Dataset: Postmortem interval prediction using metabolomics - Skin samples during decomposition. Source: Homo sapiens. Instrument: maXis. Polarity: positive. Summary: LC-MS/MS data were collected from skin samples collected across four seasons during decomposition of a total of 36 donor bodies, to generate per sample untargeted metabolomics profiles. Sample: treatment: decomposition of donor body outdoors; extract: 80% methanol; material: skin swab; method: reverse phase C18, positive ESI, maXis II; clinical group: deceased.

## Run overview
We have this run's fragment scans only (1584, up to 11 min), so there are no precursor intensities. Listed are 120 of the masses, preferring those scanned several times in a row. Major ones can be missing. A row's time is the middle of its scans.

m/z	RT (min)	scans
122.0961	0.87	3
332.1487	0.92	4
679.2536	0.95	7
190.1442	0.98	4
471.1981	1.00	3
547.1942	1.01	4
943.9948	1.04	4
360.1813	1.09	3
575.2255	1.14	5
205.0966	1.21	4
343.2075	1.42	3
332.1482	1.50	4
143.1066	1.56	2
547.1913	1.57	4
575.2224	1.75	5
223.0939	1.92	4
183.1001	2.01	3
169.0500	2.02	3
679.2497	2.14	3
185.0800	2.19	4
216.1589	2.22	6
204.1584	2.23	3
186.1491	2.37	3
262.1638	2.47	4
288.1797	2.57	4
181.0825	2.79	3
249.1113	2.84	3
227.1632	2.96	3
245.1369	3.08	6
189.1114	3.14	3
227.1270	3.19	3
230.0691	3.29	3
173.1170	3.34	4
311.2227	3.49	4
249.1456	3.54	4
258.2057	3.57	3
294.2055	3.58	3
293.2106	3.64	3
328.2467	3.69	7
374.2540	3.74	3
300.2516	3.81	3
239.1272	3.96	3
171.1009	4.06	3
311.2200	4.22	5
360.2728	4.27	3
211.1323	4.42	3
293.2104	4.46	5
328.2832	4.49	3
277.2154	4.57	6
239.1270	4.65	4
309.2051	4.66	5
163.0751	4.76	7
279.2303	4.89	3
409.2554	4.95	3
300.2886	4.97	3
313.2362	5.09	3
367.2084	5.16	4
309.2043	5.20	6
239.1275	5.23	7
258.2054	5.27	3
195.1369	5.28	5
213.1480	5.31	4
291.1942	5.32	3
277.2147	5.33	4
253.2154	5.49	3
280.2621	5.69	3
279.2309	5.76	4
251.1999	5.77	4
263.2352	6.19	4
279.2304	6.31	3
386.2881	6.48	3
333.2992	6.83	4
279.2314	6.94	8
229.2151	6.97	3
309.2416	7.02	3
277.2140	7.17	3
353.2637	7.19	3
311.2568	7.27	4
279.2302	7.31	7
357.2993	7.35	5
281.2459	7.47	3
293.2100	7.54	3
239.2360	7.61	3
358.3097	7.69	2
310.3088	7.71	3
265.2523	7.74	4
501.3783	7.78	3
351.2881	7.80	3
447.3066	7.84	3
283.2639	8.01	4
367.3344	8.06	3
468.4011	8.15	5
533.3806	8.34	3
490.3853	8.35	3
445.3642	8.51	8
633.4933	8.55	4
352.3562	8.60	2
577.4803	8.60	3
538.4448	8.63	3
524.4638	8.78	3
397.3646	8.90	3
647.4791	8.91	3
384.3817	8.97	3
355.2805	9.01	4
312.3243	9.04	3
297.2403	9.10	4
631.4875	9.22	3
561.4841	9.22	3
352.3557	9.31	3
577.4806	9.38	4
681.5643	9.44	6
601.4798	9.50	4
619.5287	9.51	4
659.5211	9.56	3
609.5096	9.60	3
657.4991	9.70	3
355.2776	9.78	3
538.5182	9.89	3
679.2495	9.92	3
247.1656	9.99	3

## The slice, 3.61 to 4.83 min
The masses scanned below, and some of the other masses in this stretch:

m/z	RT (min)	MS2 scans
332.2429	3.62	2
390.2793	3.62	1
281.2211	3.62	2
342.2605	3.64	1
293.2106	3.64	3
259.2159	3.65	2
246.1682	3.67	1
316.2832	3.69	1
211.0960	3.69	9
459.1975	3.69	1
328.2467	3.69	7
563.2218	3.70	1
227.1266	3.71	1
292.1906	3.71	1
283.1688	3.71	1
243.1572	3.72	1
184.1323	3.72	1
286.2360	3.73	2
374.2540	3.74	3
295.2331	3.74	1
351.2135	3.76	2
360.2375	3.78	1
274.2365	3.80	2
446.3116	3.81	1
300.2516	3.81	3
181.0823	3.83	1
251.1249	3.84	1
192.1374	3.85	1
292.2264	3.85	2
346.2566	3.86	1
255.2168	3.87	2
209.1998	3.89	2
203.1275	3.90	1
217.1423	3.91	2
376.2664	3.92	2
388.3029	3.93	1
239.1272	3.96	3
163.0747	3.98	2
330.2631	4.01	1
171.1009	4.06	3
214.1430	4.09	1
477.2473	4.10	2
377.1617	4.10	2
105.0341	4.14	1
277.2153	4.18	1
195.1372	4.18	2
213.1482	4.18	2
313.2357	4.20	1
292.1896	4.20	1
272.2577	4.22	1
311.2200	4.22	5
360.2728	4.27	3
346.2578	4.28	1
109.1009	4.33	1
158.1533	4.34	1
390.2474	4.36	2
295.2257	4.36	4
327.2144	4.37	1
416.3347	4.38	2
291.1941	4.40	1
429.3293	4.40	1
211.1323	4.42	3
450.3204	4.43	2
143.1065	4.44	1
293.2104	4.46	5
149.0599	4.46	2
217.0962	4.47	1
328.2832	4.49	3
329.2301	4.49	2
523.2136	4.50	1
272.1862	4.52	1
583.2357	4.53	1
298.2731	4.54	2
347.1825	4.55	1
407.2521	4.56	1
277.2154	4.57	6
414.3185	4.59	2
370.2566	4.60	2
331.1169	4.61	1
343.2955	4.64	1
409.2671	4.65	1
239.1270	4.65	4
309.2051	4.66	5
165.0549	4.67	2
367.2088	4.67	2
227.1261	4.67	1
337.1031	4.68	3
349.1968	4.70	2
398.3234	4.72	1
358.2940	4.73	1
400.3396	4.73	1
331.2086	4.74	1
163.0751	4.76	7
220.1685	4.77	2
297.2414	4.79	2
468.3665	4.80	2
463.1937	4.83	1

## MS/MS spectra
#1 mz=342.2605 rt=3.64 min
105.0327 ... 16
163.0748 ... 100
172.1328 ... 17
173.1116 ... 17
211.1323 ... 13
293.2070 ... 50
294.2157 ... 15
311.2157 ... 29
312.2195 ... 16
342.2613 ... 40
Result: Formula: undetermined. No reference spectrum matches.

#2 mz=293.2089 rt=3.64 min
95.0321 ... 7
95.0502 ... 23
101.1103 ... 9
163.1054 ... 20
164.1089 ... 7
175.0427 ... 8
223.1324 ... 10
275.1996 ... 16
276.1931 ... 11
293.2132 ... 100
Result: Tentative composition C18H29O3+. A better scan would help confirm this.

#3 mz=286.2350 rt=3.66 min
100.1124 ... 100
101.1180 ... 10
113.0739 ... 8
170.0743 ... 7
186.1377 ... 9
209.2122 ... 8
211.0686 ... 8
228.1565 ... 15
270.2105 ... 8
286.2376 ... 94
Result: Tentative composition C16H32NO3+. A better scan would help confirm this.
Peaks:
100.1124 C6H14N+
286.2376 C16H32NO3+ precursor

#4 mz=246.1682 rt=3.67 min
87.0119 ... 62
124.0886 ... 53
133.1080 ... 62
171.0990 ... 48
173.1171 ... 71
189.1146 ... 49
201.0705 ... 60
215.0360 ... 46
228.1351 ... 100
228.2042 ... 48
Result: Candidate ion formulas, none certain: C12H24NO4+, score 0.16. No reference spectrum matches.

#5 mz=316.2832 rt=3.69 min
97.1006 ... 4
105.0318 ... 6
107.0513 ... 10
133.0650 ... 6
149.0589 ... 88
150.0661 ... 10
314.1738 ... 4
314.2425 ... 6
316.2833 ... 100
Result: Tentative composition C18H38NO3+. A better scan would help confirm this.

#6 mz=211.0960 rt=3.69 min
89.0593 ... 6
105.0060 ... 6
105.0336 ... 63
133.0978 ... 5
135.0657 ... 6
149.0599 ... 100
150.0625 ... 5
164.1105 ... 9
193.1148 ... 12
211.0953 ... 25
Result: Ion C11H15O4+, likely [M+H]+ of C11H14O4; structure open. Class: Benzene and substituted derivatives.
Candidates for C11H14O4 [M+H]+, with the chance of each:
2-(2-Hydroxyethoxy)ethyl benzoate, O=C(OCCOCCO)c1ccccc1: 45%
2-(methoxymethoxy)ethyl benzoate, COCOCCOC(=O)c1ccccc1: 7%
none of these: 48%
Peaks:
89.0593 C4H9O2+
105.0336 C7H5O+
135.0657 C5H11O4+
149.0599 C9H9O2+
211.0953 C11H15O4+ precursor

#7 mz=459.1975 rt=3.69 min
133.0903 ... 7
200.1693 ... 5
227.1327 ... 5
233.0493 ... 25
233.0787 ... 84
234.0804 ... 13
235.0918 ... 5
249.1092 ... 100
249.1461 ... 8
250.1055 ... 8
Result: Formula: undetermined. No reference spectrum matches.

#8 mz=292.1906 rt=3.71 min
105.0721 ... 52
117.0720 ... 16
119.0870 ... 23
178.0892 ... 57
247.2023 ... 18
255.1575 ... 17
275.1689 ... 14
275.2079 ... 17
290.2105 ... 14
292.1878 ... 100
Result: Tentative composition C17H26NO3+. A better scan would help confirm this. Some main peaks are unassigned, so the spectrum may be mixed.

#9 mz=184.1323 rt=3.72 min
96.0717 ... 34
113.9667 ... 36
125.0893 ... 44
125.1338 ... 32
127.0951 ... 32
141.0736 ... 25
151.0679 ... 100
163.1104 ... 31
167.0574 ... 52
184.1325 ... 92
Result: Tentative composition C10H18NO2+. A better scan would help confirm this.

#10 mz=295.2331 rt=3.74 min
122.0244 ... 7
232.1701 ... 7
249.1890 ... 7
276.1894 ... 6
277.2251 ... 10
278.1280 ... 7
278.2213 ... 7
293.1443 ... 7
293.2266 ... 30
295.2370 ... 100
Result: Neutral losses: H2O to 277.2251. Formula: undetermined. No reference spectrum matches.

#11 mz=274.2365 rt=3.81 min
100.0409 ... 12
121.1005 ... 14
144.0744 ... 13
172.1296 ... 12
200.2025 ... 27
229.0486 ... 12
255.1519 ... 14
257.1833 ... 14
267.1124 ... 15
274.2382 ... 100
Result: Tentative composition C15H32NO3+. A better scan would help confirm this.

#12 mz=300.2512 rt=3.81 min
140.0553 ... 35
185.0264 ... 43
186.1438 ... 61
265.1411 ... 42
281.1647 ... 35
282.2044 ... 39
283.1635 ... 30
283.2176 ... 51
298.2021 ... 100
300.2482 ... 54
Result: Tentative composition C17H34NO3+. A better scan would help confirm this. Some main peaks are unassigned, so the spectrum may be mixed.

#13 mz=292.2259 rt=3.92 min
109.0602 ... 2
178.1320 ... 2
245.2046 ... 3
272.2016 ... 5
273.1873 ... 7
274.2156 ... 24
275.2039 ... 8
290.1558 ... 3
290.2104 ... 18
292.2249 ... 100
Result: Tentative composition C18H30NO2+.

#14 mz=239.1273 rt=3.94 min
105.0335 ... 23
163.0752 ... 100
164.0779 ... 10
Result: Ion C13H19O4+, likely [M+H]+ of C13H18O4; structure open. Class: Benzene and substituted derivatives.
Peaks:
105.0335 C7H5O+
163.0752 C10H11O2+

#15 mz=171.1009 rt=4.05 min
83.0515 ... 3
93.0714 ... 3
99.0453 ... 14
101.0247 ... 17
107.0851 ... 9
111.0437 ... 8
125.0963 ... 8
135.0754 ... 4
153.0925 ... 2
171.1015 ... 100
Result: Ion formula C9H15O3+; adduct and structure open.
Peaks:
93.0714 C7H9+
99.0453 C5H7O2+
101.0247 C4H5O3+
107.0851 C8H11+
111.0437 C6H7O2+
125.0963 C8H13O+
153.0925 C9H13O2+
171.1015 C9H15O3+ precursor

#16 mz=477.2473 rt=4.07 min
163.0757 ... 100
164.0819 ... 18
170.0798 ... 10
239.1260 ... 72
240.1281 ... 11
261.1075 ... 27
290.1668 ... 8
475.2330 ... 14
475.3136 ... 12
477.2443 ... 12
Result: Ion C26H37O8+, likely [2M+H]+ of C13H18O4; structure open. This ion alone may not settle the call.
Peaks:
163.0757 C10H11O2+
239.1260 C13H19O4+
477.2443 C26H37O8+ precursor

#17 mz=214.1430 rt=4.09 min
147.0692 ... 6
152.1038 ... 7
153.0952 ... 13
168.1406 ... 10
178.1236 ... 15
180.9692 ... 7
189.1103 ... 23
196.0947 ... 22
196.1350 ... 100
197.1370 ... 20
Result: Neutral losses: 2 H2O to 178.1236. Candidate ion formulas, none certain: C11H20NO3+, score 0.86. If right, neutral C11H19NO3, [M+H]+. Under C11H20NO3+: assigned ions: 196.1350 C11H18NO2+, 178.1236 C11H16NO+. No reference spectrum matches.

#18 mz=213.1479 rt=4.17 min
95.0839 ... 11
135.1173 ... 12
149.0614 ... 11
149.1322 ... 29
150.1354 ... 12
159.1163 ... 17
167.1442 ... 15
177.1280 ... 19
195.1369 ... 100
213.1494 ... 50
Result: Ion formula C12H21O3+; adduct and structure open.
Peaks:
95.0839 C7H11+
135.1173 C10H15+
149.1322 C11H17+
159.1163 C12H15+
167.1442 C11H19O+
177.1280 C12H17O+
195.1369 C12H19O2+
213.1494 C12H21O3+ precursor

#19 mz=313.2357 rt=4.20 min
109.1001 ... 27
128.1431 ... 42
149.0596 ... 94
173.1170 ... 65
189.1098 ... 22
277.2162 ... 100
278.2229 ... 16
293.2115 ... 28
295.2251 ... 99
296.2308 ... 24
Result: Ion formula C18H33O4+; adduct and structure open.
Peaks:
109.1001 C8H13+
149.0596 C9H9O2+
173.1170 C9H17O3+
277.2162 C18H29O2+
295.2251 C18H31O3+

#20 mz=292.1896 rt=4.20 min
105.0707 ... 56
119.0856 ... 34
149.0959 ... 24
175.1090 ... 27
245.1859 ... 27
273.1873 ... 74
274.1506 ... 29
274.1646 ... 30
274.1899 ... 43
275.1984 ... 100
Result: Tentative composition C17H26NO3+. A better scan would help confirm this. Some main peaks are unassigned, so the spectrum may be mixed.

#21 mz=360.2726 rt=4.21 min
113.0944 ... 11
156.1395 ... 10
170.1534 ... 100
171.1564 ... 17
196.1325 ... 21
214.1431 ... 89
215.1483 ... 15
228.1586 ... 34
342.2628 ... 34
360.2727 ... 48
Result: Ion C19H38NO5+, likely [M+H]+ of C19H37NO5; structure open.
Peaks:
113.0944 C7H13O+
156.1395 C9H18NO+
170.1534 C10H20NO+
196.1325 C11H18NO2+
214.1431 C11H20NO3+
228.1586 C12H22NO3+
342.2628 C19H36NO4+
360.2727 C19H38NO5+ precursor

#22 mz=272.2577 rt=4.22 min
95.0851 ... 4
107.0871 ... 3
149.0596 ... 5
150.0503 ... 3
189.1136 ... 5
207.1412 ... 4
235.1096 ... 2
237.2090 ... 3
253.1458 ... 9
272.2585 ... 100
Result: Tentative composition C16H34NO2+.

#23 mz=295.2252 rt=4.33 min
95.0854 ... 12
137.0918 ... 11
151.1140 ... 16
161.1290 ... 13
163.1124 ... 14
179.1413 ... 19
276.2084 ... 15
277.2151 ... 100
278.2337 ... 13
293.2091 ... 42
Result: Ion formula C18H31O3+; adduct and structure open.
Peaks:
95.0854 C7H11+
163.1124 C11H15O+
179.1413 C12H19O+
277.2151 C18H29O2+

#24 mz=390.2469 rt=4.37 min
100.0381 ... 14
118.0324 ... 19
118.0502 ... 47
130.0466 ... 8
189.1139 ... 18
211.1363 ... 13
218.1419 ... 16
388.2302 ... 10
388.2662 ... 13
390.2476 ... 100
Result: Formula: undetermined. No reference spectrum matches.

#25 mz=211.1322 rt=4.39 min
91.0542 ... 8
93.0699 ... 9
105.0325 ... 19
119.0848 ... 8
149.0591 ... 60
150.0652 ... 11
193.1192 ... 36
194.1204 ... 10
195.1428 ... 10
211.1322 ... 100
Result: Ion formula C12H19O3+; adduct and structure open.
Peaks:
91.0542 C7H7+
93.0699 C7H9+
105.0325 C7H5O+
119.0848 C9H11+
149.0591 C9H9O2+
211.1322 C12H19O3+ precursor

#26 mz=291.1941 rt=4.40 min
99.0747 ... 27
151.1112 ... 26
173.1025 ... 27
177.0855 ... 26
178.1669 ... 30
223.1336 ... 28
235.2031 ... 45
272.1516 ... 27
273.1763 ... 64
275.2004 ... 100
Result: Neutral losses: C5H8 to 223.1336. Formula: undetermined. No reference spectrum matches.

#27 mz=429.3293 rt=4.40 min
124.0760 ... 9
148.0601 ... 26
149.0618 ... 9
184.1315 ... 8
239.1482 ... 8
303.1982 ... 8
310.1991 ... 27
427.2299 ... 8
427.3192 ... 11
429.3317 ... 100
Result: Tentative composition C23H45N2O5+. A better scan would help confirm this.

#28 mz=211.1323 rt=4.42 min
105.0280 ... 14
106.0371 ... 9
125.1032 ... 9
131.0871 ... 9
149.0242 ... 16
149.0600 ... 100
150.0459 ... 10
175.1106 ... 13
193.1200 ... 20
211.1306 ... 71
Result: Ion formula C12H19O3+; adduct and structure open.
Peaks:
131.0871 C10H11+
149.0600 C9H9O2+
175.1106 C12H15O+
211.1306 C12H19O3+ precursor

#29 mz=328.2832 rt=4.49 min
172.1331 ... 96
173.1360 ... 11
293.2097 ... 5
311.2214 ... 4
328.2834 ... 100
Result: Tentative composition C19H38NO3+. A better scan would help confirm this.
Peaks:
172.1331 C9H18NO2+
328.2834 C19H38NO3+ precursor

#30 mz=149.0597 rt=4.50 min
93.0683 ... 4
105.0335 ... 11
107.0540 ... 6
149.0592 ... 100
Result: Ion C9H9O2+, likely [M+H]+ of C9H8O2; structure open.
Candidates for C9H8O2 [M+H]+, with the chance of each:
5-phenyl-3H-dioxole, C1=C(c2ccccc2)OOC1: 11%
none of these: 89%
Peaks:
93.0683 C7H9+
105.0335 C7H5O+
149.0592 C9H9O2+ precursor

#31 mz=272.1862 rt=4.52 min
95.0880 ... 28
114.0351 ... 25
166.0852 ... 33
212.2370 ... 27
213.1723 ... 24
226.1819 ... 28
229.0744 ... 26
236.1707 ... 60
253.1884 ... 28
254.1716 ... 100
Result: Tentative composition C14H26NO4+. A better scan would help confirm this.

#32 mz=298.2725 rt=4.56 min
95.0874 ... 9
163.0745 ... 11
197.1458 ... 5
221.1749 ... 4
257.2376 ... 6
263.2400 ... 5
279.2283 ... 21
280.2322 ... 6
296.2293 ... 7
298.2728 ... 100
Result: Tentative composition C18H36NO2+.

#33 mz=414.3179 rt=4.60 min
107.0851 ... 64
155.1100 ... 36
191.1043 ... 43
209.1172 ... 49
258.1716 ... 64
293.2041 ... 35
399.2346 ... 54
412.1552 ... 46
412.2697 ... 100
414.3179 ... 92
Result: Formula: undetermined. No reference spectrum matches.

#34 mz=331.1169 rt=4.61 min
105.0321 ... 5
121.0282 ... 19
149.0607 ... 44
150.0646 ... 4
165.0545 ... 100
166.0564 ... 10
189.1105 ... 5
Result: Ion C18H19O6+, likely [M+H]+ of C18H18O6; structure open.
Candidates for C18H18O6 [M+H]+, with the chance of each:
O=C(OCCOCCOC(=O)c1ccc(O)cc1)c1ccccc1 (in silico): 15%
O=C(OCCOCCOC(=O)c1ccccc1O)c1ccccc1 (in silico): 3%
none of these: 82%
Peaks:
105.0321 C7H5O+
121.0282 C7H5O2+
149.0607 C9H9O2+
165.0545 C9H9O3+

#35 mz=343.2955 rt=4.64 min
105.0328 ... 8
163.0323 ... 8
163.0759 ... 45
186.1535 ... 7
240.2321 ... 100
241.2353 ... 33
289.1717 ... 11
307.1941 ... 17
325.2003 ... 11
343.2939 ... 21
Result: Tentative composition C19H39N2O3+. Class: Carboxylic acids and derivatives.
Peaks:
105.0328 C7H5O+
163.0759 C10H11O2+
240.2321 C15H30NO+
343.2939 C19H39N2O3+ precursor

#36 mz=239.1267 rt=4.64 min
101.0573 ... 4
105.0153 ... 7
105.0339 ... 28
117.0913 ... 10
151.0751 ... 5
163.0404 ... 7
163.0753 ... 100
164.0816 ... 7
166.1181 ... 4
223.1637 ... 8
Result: Ion C13H19O4+, likely [M+H]+ of C13H18O4; structure open. Class: Benzene and substituted derivatives.
Peaks:
105.0339 C7H5O+
117.0913 C6H13O2+
151.0751 C9H11O2+
163.0753 C10H11O2+

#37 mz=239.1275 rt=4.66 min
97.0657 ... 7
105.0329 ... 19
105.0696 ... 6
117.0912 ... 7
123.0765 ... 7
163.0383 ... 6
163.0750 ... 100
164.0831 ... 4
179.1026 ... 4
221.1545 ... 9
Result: Ion C13H19O4+, likely [M+H]+ of C13H18O4; structure open. Class: Benzene and substituted derivatives.
Peaks:
97.0657 C6H9O+
105.0329 C7H5O+
105.0696 C8H9+
117.0912 C6H13O2+
163.0750 C10H11O2+

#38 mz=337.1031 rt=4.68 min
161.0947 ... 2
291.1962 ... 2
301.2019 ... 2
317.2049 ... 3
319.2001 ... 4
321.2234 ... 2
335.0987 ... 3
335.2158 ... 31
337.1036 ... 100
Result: Tentative composition C18H18NaO5+. This ion alone may not settle the call.

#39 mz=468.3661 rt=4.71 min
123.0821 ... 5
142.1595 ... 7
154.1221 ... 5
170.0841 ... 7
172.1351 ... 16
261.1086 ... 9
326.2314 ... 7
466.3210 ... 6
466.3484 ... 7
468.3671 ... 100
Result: By mass alone: 172.1351 C9H18NO2+, 142.1595 C9H20N+, 123.0821 C8H11O+. Formula: undetermined. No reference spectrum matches.

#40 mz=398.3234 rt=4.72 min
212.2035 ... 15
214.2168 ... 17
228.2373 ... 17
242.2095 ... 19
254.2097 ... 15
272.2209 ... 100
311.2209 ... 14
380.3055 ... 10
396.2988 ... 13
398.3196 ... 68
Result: Candidate ion formulas, none certain: C23H44NO4+, score 0.22. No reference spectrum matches.

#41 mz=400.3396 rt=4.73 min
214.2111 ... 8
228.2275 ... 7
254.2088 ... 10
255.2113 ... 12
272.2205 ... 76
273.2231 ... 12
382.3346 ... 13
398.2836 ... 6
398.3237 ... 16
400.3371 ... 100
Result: Candidate ion formulas, none certain: C23H46NO4+, score 0.53. Under C23H46NO4+: assigned product ions: 382.3346 C23H44NO3+, 272.2205 C15H30NO3+, 254.2088 C15H28NO2+. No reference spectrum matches.

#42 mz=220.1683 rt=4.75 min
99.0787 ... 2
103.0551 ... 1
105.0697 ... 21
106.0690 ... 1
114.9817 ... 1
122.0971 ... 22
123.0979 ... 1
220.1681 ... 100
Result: Ion C14H22NO+, likely [M+H]+ of C14H21NO; structure open. Class: Fatty Acyls.
Candidates for C14H21NO [M+H]+, with the chance of each:
3-methyl-N-(2-phenylethyl)pentanamide, CCC(C)CC(=O)NCCc1ccccc1: 13%
Phenylethylamide 219.2, CCCCCC(=O)NCCc1ccccc1: 9%
none of these: 78%
Peaks:
99.0787 C6H11O+
103.0551 C8H7+
105.0697 C8H9+
122.0971 C8H12N+
220.1681 C14H22NO+ precursor

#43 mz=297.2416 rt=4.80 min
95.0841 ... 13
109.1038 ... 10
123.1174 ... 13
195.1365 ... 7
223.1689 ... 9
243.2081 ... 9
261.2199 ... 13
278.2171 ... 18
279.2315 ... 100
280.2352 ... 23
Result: Ion formula C18H33O3+; adduct and structure open.
Peaks:
95.0841 C7H11+
123.1174 C9H15+
195.1365 C12H19O2+
223.1689 C14H23O2+
261.2199 C18H29O+
279.2315 C18H31O2+

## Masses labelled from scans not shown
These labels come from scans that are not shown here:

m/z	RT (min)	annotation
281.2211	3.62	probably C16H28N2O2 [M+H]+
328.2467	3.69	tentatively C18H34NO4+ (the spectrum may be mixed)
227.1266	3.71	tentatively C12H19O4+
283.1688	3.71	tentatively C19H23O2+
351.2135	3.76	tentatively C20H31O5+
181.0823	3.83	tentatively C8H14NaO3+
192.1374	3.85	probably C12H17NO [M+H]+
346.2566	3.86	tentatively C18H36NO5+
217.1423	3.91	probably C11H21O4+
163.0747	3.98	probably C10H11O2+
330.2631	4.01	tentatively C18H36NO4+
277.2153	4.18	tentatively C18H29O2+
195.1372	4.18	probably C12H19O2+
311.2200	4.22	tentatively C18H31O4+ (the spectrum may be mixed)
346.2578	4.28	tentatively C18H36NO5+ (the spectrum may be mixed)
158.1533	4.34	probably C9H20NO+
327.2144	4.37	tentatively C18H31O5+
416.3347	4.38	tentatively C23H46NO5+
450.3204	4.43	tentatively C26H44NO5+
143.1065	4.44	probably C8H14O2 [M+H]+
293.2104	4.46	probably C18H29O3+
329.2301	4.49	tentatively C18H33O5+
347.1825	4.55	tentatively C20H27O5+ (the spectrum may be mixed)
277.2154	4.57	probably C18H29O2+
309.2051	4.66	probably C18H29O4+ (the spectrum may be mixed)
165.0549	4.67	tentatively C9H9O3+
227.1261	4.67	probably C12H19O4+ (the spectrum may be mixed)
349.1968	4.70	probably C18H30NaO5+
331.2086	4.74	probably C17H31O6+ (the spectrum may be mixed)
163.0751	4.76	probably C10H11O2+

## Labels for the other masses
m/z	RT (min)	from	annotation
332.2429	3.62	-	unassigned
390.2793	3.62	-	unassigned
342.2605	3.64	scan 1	unassigned
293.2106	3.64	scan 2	tentatively C18H29O3+
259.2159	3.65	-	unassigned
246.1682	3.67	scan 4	unassigned
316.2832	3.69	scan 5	tentatively C18H38NO3+
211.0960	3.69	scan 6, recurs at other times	probably C11H14O4 [M+H]+ (perhaps background, or a peak's tail)
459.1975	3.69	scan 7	unassigned
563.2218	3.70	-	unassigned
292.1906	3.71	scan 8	tentatively C17H26NO3+ (the spectrum may be mixed)
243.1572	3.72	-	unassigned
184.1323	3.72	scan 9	tentatively C10H18NO2+
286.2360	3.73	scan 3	tentatively C16H32NO3+
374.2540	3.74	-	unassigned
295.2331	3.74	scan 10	unassigned
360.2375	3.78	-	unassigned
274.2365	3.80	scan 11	tentatively C15H32NO3+
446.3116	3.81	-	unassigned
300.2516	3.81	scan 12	tentatively C17H34NO3+ (the spectrum may be mixed)
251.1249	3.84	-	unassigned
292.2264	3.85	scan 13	tentatively C18H30NO2+
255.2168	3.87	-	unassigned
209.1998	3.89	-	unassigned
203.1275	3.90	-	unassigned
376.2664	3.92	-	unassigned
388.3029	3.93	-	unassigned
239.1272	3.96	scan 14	probably C13H18O4 [M+H]+
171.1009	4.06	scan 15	C9H15O3+
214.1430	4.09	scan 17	unassigned
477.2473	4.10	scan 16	probably C13H18O4 [2M+H]+
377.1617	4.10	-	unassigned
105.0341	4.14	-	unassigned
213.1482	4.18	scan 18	C12H21O3+
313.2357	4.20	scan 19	C18H33O4+
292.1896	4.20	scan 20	tentatively C17H26NO3+ (the spectrum may be mixed)
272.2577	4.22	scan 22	tentatively C16H34NO2+
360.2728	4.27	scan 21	probably C19H37NO5 [M+H]+
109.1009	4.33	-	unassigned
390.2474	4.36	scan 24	unassigned
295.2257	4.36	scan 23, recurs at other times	C18H31O3+ (perhaps background, or a peak's tail)
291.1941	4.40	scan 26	unassigned
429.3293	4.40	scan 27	tentatively C23H45N2O5+
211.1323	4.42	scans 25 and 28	C12H19O3+
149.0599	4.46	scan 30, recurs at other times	probably C9H8O2 [M+H]+ (perhaps background, or a peak's tail)
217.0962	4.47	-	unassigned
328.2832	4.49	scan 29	tentatively C19H38NO3+
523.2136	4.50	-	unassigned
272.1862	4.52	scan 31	tentatively C14H26NO4+
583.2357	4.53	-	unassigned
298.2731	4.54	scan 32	tentatively C18H36NO2+
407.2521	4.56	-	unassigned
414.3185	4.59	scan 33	unassigned
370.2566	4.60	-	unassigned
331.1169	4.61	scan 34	probably C18H18O6 [M+H]+
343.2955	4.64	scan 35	tentatively C19H39N2O3+
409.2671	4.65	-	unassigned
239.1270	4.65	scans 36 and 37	probably C13H18O4 [M+H]+
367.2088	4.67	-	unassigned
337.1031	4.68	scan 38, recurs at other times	tentatively C18H18NaO5+ (perhaps background, or a peak's tail)
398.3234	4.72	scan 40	unassigned
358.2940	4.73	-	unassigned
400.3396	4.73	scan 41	unassigned
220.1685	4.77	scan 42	probably C14H21NO [M+H]+
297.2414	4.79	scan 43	C18H33O3+
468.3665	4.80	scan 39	unassigned
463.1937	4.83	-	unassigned